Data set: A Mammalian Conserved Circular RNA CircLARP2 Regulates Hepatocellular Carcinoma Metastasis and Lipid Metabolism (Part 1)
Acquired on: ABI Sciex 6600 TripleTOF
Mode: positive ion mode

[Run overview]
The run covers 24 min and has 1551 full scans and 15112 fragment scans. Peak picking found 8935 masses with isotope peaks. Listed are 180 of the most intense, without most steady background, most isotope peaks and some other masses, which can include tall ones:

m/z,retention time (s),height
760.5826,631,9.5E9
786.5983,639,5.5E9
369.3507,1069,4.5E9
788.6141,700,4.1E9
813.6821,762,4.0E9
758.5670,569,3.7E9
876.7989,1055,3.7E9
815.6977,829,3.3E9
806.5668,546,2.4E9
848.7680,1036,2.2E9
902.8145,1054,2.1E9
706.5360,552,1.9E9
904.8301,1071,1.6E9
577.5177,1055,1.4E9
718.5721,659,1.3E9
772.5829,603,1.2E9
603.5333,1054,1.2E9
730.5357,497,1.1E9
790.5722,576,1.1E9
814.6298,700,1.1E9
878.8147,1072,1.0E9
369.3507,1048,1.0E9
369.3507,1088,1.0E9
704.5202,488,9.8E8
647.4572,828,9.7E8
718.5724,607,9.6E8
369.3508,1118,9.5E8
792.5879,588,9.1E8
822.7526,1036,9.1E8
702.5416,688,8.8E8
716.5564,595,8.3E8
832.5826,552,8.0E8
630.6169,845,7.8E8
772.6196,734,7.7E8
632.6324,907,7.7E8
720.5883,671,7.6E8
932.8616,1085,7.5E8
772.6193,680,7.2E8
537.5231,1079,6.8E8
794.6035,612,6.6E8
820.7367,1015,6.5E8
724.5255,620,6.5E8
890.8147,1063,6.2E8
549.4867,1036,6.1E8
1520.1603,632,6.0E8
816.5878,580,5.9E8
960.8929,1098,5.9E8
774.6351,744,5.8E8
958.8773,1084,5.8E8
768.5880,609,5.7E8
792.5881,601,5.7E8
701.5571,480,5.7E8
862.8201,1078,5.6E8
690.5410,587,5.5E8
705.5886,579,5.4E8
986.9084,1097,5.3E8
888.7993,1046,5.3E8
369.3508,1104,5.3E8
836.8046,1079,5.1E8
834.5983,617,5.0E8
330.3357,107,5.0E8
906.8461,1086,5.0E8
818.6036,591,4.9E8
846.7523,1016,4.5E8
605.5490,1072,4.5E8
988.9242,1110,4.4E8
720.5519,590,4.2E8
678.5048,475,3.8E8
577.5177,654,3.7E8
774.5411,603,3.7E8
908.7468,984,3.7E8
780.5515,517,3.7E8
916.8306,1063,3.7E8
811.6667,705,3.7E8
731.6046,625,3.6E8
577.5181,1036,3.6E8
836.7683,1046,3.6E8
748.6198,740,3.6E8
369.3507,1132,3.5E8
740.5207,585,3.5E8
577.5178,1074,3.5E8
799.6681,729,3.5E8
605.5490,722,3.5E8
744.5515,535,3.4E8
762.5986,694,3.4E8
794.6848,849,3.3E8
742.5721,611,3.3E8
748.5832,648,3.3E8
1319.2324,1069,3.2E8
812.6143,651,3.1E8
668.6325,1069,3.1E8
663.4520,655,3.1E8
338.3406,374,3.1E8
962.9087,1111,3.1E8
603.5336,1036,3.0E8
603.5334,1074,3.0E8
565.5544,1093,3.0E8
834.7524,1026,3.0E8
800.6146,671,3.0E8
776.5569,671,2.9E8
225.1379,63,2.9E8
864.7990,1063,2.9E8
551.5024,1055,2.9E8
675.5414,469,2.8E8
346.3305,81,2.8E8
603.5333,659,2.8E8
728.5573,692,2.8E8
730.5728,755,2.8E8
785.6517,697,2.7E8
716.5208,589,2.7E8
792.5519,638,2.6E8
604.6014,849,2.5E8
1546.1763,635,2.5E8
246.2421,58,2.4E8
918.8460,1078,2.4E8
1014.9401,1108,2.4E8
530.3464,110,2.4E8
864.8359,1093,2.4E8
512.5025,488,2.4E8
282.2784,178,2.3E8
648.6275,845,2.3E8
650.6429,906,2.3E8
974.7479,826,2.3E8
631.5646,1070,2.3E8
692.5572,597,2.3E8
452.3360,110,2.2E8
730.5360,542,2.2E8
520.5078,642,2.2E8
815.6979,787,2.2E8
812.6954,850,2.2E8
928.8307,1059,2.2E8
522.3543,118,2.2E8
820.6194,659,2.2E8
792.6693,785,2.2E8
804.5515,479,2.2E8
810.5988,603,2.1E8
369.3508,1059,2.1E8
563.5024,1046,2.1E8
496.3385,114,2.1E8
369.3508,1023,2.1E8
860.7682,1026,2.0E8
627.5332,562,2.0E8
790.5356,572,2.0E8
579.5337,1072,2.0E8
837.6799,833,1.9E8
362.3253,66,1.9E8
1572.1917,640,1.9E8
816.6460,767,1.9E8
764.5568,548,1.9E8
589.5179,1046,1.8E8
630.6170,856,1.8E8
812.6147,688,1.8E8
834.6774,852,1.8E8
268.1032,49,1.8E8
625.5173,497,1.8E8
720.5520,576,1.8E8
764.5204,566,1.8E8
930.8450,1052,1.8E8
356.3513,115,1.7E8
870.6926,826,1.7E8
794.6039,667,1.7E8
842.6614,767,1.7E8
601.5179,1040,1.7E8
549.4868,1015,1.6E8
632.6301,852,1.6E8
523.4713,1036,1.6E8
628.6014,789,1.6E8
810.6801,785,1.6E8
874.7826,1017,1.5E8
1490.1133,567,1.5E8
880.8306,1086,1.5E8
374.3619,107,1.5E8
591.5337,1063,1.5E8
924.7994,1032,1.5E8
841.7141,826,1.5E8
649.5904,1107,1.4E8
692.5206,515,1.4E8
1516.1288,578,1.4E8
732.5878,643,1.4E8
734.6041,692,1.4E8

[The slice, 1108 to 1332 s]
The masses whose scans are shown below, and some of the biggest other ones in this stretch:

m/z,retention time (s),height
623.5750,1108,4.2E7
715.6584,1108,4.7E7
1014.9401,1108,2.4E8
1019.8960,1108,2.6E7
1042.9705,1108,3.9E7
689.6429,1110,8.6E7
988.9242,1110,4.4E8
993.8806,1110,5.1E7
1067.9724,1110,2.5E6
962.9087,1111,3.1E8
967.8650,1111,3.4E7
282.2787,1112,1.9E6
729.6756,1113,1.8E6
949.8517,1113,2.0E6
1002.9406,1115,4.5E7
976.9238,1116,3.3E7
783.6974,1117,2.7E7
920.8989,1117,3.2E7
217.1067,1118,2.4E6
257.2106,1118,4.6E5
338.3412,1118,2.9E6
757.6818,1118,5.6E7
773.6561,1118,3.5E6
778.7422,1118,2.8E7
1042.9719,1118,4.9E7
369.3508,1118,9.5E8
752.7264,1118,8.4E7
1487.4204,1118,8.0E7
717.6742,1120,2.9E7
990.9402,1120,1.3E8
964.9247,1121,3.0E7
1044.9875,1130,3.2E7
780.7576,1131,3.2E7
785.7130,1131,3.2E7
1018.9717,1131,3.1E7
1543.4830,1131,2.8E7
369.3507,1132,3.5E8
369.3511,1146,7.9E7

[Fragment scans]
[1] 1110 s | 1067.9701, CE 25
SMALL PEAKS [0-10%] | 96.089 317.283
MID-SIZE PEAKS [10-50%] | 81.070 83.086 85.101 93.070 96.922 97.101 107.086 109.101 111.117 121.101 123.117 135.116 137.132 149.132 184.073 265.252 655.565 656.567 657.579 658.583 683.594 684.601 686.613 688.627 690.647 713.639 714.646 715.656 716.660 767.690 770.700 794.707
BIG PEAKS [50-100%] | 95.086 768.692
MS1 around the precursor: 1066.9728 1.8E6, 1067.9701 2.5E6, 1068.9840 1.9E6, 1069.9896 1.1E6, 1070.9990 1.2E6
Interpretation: Ion formula C69H128NO6+; adduct and structure open. The selected precursor is its M+1 isotope peak.

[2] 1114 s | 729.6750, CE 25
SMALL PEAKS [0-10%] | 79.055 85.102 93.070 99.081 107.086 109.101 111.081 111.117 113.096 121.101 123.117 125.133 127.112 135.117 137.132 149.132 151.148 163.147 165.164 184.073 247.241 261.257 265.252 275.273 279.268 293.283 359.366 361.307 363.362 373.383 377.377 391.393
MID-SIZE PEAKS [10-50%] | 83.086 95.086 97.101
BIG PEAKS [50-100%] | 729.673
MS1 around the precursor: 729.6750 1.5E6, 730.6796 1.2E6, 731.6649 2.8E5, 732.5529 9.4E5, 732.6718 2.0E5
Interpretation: Tentative formulas, best first: C48H89O4+ 0.78. If right, neutral C48H88O4, [M+H]+. If C48H89O4+: peaks explained: 391.393 C27H51O+, 373.383 C27H49+, 363.362 C25H47O+, 293.283 C20H37O+, 279.268 C19H35O+, 275.273 C20H35+, 265.252 C18H33O+, 261.257 C19H33+, 165.164 C12H21+, 163.147 C12H19+, 151.148 C11H19+, 149.132 C11H17+, 137.132 C10H17+, 135.117 C10H15+, 127.112 C8H15O+, 125.133 C9H17+, 123.117 C9H15+, 121.101 C9H13+, 113.096 C7H13O+, 111.117 C8H15+, 111.081 C7H11O+, 109.101 C8H13+, 107.086 C8H11+, 99.081 C6H11O+, 97.101 C7H13+, 95.086 C7H11+, 93.070 C7H9+, 85.102 C6H13+, 83.086 C6H11+, 79.055 C6H7+. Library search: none.

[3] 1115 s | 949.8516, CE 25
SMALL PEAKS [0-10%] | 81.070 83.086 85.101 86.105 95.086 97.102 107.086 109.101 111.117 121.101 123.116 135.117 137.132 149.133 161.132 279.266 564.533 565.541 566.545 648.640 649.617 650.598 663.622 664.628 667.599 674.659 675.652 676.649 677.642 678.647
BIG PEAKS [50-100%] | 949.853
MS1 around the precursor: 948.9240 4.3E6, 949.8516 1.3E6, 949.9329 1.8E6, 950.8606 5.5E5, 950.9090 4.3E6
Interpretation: Fragments with one fitting formula: 149.133 C11H17+, 135.117 C10H15+, 123.116 C9H15+, 121.101 C9H13+, 111.117 C8H15+, 109.101 C8H13+, 107.086 C8H11+, 97.102 C7H13+, 95.086 C7H11+, 85.101 C6H13+, 83.086 C6H11+, 81.070 C6H9+. Formula: undetermined. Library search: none. The spectrum may be mixed.

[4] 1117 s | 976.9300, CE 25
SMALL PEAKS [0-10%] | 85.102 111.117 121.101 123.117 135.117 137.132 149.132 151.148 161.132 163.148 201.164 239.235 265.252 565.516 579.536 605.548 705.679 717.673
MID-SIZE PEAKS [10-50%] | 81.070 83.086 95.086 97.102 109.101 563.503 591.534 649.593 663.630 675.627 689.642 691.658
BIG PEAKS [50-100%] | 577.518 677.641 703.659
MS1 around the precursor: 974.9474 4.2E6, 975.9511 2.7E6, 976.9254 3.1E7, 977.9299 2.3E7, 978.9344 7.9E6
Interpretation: Ion formula C62H122NO6+; adduct and structure open. Class: Glycerolipids.
Peak formulas, by exact mass:
- 81.070: C6H9+
- 83.086: C6H11+
- 85.102: C6H13+
- 95.086: C7H11+
- 97.102: C7H13+
- 109.101: C8H13+
- 111.117: C8H15+
- 121.101: C9H13+
- 123.117: C9H15+
- 135.117: C10H15+
- 137.132: C10H17+
- 149.132: C11H17+
- 265.252: C18H33O+
- 563.503: C36H67O4+
- 577.518: C37H69O4+
- 591.534: C38H71O4+
- 663.630: C43H83O4+
- 675.627: C44H83O4+
- 703.659: C46H87O4+
- 705.679: C46H89O4+

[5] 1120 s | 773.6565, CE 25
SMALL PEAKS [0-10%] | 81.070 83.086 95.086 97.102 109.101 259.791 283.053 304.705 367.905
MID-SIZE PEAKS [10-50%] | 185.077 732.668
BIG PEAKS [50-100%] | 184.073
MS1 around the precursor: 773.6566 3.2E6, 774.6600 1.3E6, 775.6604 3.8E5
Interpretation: Fragments with one fitting formula: 97.102 C7H13+, 95.086 C7H11+, 81.070 C6H9+. Formula: undetermined. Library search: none.

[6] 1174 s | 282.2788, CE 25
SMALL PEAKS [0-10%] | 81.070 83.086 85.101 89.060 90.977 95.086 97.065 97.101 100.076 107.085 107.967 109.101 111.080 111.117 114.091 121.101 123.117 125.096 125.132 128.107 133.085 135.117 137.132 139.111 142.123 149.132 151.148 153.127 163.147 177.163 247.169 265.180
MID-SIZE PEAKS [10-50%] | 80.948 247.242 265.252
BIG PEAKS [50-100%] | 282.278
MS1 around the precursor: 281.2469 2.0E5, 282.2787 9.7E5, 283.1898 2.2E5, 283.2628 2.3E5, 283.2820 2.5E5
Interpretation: [M+H]+ of FA 18:1 amide, C18H35NO; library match, given at the level the spectrum supports. Class: fatty acid amide.
Peak formulas, by exact mass:
- 81.070: C6H9+
- 83.086: C6H11+
- 85.101: C6H13+
- 95.086: C7H11+
- 97.065: C6H9O+
- 97.101: C7H13+
- 100.076: C5H10NO+
- 107.085: C8H11+
- 109.101: C8H13+
- 111.080: C7H11O+
- 111.117: C8H15+
- 114.091: C6H12NO+
- 121.101: C9H13+
- 123.117: C9H15+
- 125.096: C8H13O+
- 125.132: C9H17+
- 128.107: C7H14NO+
- 135.117: C10H15+
- 137.132: C10H17+
- 139.111: C9H15O+
- 142.123: C8H16NO+
- 149.132: C11H17+
- 151.148: C11H19+
- 153.127: C10H17O+
- 247.242: C18H31+
- 282.278: C18H36NO+ (precursor)

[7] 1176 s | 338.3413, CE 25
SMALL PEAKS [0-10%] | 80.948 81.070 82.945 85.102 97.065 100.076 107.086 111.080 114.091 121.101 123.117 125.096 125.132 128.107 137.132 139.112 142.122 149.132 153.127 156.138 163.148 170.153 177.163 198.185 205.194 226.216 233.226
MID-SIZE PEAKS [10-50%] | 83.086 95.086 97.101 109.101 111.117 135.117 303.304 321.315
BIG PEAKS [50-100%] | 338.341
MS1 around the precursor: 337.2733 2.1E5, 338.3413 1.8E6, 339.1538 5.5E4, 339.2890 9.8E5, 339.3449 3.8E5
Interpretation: Ion C22H44NO+, likely [M+H]+ of C22H43NO; structure open. Class: Fatty Acyls.
Peak formulas, by exact mass:
- 81.070: C6H9+
- 83.086: C6H11+
- 85.102: C6H13+
- 95.086: C7H11+
- 97.065: C6H9O+
- 97.101: C7H13+
- 100.076: C5H10NO+
- 107.086: C8H11+
- 109.101: C8H13+
- 111.080: C7H11O+
- 111.117: C8H15+
- 114.091: C6H12NO+
- 121.101: C9H13+
- 123.117: C9H15+
- 125.096: C8H13O+
- 125.132: C9H17+
- 128.107: C7H14NO+
- 135.117: C10H15+
- 137.132: C10H17+
- 139.112: C9H15O+
- 142.122: C8H16NO+
- 149.132: C11H17+
- 153.127: C10H17O+
- 156.138: C9H18NO+
- 163.148: C12H19+
- 170.153: C10H20NO+
- 177.163: C13H21+
- 198.185: C12H24NO+
- 226.216: C14H28NO+
- 303.304: C22H39+
- 321.315: C22H41O+
- 338.341: C22H44NO+ (precursor)

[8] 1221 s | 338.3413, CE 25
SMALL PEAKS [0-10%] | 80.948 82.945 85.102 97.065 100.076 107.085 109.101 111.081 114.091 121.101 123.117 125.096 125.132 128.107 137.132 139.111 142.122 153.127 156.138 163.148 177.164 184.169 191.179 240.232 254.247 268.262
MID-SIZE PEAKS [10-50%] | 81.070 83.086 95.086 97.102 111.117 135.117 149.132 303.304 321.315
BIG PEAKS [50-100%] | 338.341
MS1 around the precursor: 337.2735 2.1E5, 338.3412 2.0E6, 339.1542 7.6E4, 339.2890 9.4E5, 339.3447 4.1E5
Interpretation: Ion C22H44NO+, likely [M+H]+ of C22H43NO; structure open. Class: Fatty Acyls.
Peak formulas, by exact mass:
- 81.070: C6H9+
- 83.086: C6H11+
- 85.102: C6H13+
- 95.086: C7H11+
- 97.065: C6H9O+
- 97.102: C7H13+
- 100.076: C5H10NO+
- 107.085: C8H11+
- 109.101: C8H13+
- 111.081: C7H11O+
- 111.117: C8H15+
- 114.091: C6H12NO+
- 121.101: C9H13+
- 123.117: C9H15+
- 125.096: C8H13O+
- 125.132: C9H17+
- 128.107: C7H14NO+
- 135.117: C10H15+
- 137.132: C10H17+
- 139.111: C9H15O+
- 142.122: C8H16NO+
- 149.132: C11H17+
- 153.127: C10H17O+
- 156.138: C9H18NO+
- 163.148: C12H19+
- 177.164: C13H21+
- 184.169: C11H22NO+
- 240.232: C15H30NO+
- 254.247: C16H32NO+
- 303.304: C22H39+
- 321.315: C22H41O+
- 338.341: C22H44NO+ (precursor)

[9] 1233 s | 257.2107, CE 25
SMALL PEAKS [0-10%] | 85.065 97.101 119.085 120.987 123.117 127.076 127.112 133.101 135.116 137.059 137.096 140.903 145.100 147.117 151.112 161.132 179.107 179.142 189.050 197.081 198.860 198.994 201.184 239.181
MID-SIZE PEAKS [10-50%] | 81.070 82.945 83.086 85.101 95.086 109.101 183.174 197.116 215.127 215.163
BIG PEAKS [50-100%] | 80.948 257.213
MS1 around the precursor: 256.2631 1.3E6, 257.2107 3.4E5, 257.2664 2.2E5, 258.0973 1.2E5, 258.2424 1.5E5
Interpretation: Best ion formula, uncertain: C15H29O3+. The spectrum may be mixed.

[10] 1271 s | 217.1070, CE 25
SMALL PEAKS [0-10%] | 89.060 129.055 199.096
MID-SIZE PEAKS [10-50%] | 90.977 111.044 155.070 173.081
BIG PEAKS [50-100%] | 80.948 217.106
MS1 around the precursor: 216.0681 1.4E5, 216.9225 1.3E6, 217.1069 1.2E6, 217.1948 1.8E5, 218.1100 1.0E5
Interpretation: Fragments with one fitting formula: 155.070 C8H11O3+, 129.055 C6H9O3+, 111.044 C6H7O2+. Formula: undetermined. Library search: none. The spectrum may be mixed.

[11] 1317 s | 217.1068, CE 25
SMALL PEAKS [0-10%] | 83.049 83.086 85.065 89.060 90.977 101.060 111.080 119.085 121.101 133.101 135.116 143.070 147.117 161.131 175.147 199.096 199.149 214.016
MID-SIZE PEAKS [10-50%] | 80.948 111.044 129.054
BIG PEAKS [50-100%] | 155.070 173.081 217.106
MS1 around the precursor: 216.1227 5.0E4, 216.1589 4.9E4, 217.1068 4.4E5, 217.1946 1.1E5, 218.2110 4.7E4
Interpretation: Ion formula C10H17O5+; adduct and structure open.
Peak formulas, by exact mass:
- 83.049: C5H7O+
- 83.086: C6H11+
- 89.060: C4H9O2+
- 101.060: C5H9O2+
- 111.044: C6H7O2+
- 119.085: C9H11+
- 121.101: C9H13+
- 129.054: C6H9O3+
- 143.070: C7H11O3+
- 155.070: C8H11O3+
- 173.081: C8H13O4+
- 199.096: C10H15O4+
- 217.106: C10H17O5+ (precursor)

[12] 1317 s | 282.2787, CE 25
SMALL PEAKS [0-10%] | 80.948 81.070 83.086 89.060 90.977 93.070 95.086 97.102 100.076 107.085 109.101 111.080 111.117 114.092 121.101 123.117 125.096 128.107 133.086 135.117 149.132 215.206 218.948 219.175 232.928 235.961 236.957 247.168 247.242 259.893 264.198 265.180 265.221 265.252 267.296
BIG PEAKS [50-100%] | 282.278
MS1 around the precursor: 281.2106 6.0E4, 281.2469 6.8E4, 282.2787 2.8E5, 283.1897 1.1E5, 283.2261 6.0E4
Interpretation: Ion formula C18H36NO+; adduct and structure open.
Peak formulas, by exact mass:
- 81.070: C6H9+
- 83.086: C6H11+
- 93.070: C7H9+
- 95.086: C7H11+
- 97.102: C7H13+
- 100.076: C5H10NO+
- 107.085: C8H11+
- 109.101: C8H13+
- 111.080: C7H11O+
- 111.117: C8H15+
- 114.092: C6H12NO+
- 121.101: C9H13+
- 123.117: C9H15+
- 125.096: C8H13O+
- 128.107: C7H14NO+
- 135.117: C10H15+
- 149.132: C11H17+
- 247.242: C18H31+
- 282.278: C18H36NO+ (precursor)

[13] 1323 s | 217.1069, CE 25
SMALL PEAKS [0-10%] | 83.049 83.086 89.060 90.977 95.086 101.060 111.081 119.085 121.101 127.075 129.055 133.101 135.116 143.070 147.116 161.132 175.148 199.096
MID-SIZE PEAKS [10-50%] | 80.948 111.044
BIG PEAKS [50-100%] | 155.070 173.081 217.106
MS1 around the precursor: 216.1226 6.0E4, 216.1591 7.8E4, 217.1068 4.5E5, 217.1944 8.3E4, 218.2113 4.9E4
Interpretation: Ion formula C10H17O5+; adduct and structure open.
Peak formulas, by exact mass:
- 83.049: C5H7O+
- 83.086: C6H11+
- 89.060: C4H9O2+
- 101.060: C5H9O2+
- 111.044: C6H7O2+
- 119.085: C9H11+
- 121.101: C9H13+
- 129.055: C6H9O3+
- 143.070: C7H11O3+
- 155.070: C8H11O3+
- 173.081: C8H13O4+
- 199.096: C10H15O4+
- 217.106: C10H17O5+ (precursor)

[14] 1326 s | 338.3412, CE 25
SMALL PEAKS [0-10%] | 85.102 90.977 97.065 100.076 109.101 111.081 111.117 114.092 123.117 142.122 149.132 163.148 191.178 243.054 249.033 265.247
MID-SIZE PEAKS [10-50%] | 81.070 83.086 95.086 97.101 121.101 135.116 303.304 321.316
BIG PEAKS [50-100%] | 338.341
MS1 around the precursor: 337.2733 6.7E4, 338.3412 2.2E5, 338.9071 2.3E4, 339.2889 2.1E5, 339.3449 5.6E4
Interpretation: Lipid FA 22:1 amide (C22H43NO, [M+H]+); chains and positions are not fixed.
Peak formulas, by exact mass:
- 81.070: C6H9+
- 83.086: C6H11+
- 85.102: C6H13+
- 95.086: C7H11+
- 97.065: C6H9O+
- 97.101: C7H13+
- 100.076: C5H10NO+
- 109.101: C8H13+
- 111.081: C7H11O+
- 111.117: C8H15+
- 114.092: C6H12NO+
- 121.101: C9H13+
- 123.117: C9H15+
- 135.116: C10H15+
- 142.122: C8H16NO+
- 149.132: C11H17+
- 163.148: C12H19+
- 321.316: C22H41O+
- 338.341: C22H44NO+ (precursor)

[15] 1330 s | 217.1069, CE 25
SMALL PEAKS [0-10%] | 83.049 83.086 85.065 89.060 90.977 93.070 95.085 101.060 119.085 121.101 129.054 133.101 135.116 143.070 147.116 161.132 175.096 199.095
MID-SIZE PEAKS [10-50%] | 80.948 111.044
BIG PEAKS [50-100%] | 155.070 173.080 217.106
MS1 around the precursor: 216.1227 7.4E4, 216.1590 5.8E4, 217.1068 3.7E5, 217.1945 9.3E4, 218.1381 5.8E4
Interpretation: Ion formula C10H17O5+; adduct and structure open.
Peak formulas, by exact mass:
- 83.049: C5H7O+
- 83.086: C6H11+
- 89.060: C4H9O2+
- 101.060: C5H9O2+
- 111.044: C6H7O2+
- 119.085: C9H11+
- 121.101: C9H13+
- 129.054: C6H9O3+
- 143.070: C7H11O3+
- 155.070: C8H11O3+
- 173.080: C8H13O4+
- 217.106: C10H17O5+ (precursor)

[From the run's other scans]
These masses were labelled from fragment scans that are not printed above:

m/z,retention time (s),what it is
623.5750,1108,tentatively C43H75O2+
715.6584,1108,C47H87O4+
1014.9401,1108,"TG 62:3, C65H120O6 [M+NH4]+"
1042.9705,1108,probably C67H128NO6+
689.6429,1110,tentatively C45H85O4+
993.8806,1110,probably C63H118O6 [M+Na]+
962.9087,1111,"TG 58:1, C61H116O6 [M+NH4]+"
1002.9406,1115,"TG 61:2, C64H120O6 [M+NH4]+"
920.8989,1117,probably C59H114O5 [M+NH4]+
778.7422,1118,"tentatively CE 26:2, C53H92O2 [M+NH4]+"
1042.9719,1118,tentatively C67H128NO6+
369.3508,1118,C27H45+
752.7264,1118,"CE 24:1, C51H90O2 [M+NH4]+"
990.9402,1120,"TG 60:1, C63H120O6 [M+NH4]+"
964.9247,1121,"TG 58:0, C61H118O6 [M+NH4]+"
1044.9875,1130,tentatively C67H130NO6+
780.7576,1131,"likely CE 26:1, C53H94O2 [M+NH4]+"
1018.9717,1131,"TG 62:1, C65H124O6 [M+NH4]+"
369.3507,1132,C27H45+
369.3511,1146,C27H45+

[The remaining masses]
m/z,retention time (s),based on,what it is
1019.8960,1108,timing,probably [M+Na]+ of the molecule that gives 1014.9401 (TG 62:3)
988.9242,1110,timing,probably [M+NH4]+ of the molecule that gives 993.8806 (C63H118O6)
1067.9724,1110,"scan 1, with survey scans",probably an isotope peak of 1066.9713
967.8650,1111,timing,probably [M+Na]+ of the molecule that gives 962.9087 (TG 58:1)
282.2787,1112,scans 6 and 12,"putatively FA 18:1 amide, C18H35NO [M+H]+, usually a lab contaminant"
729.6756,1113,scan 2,unknown
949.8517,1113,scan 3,unknown
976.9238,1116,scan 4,C62H122NO6+
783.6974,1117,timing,probably [M+Na]+ of the molecule that gives 778.7422 (tentatively CE 26:2)
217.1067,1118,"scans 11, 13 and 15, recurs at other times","C10H17O5+ (perhaps background, or a peak's tail)"
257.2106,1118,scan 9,tentatively C15H29O3+ (the spectrum may be mixed)
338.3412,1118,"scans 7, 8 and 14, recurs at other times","FA 22:1 amide, C22H43NO [M+H]+, usually a lab contaminant (perhaps background, or a peak's tail)"
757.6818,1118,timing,probably [M+Na]+ of the molecule that gives 752.7264 (CE 24:1)
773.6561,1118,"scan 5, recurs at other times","unknown (perhaps background, or a peak's tail)"
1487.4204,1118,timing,probably [2M+NH4]+ of the molecule that gives 752.7264 (CE 24:1)
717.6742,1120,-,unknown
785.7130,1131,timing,probably [M+Na]+ of the molecule that gives 780.7576 (likely CE 26:1)
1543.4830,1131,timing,probably [2M+NH4]+ of the molecule that gives 780.7576 (likely CE 26:1)

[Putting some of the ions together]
- At 1108 s, 2 masses probably come from one molecule, TG 62:3 (C65H120O6): 1014.9401 [M+NH4]+ and 1019.8960 [M+Na]+.
- At 1110 s, 2 masses probably come from one molecule, C63H118O6: 993.8806 [M+Na]+ and 988.9242 [M+NH4]+.
- At 1111 s, 2 masses probably come from one molecule, TG 58:1 (C61H116O6): 962.9087 [M+NH4]+ and 967.8650 [M+Na]+.
- At 1118 s, 2 masses probably come from one molecule, tentatively CE 26:2 (C53H92O2): 778.7422 [M+NH4]+ and 783.6974 [M+Na]+.
- At 1118 s, 3 masses probably come from one molecule, CE 24:1 (C51H90O2): 752.7264 [M+NH4]+, 757.6818 [M+Na]+ and 1487.4204 [2M+NH4]+.
- At 1131 s, 3 masses probably come from one molecule, likely CE 26:1 (C53H94O2): 780.7576 [M+NH4]+, 785.7130 [M+Na]+ and 1543.4830 [2M+NH4]+.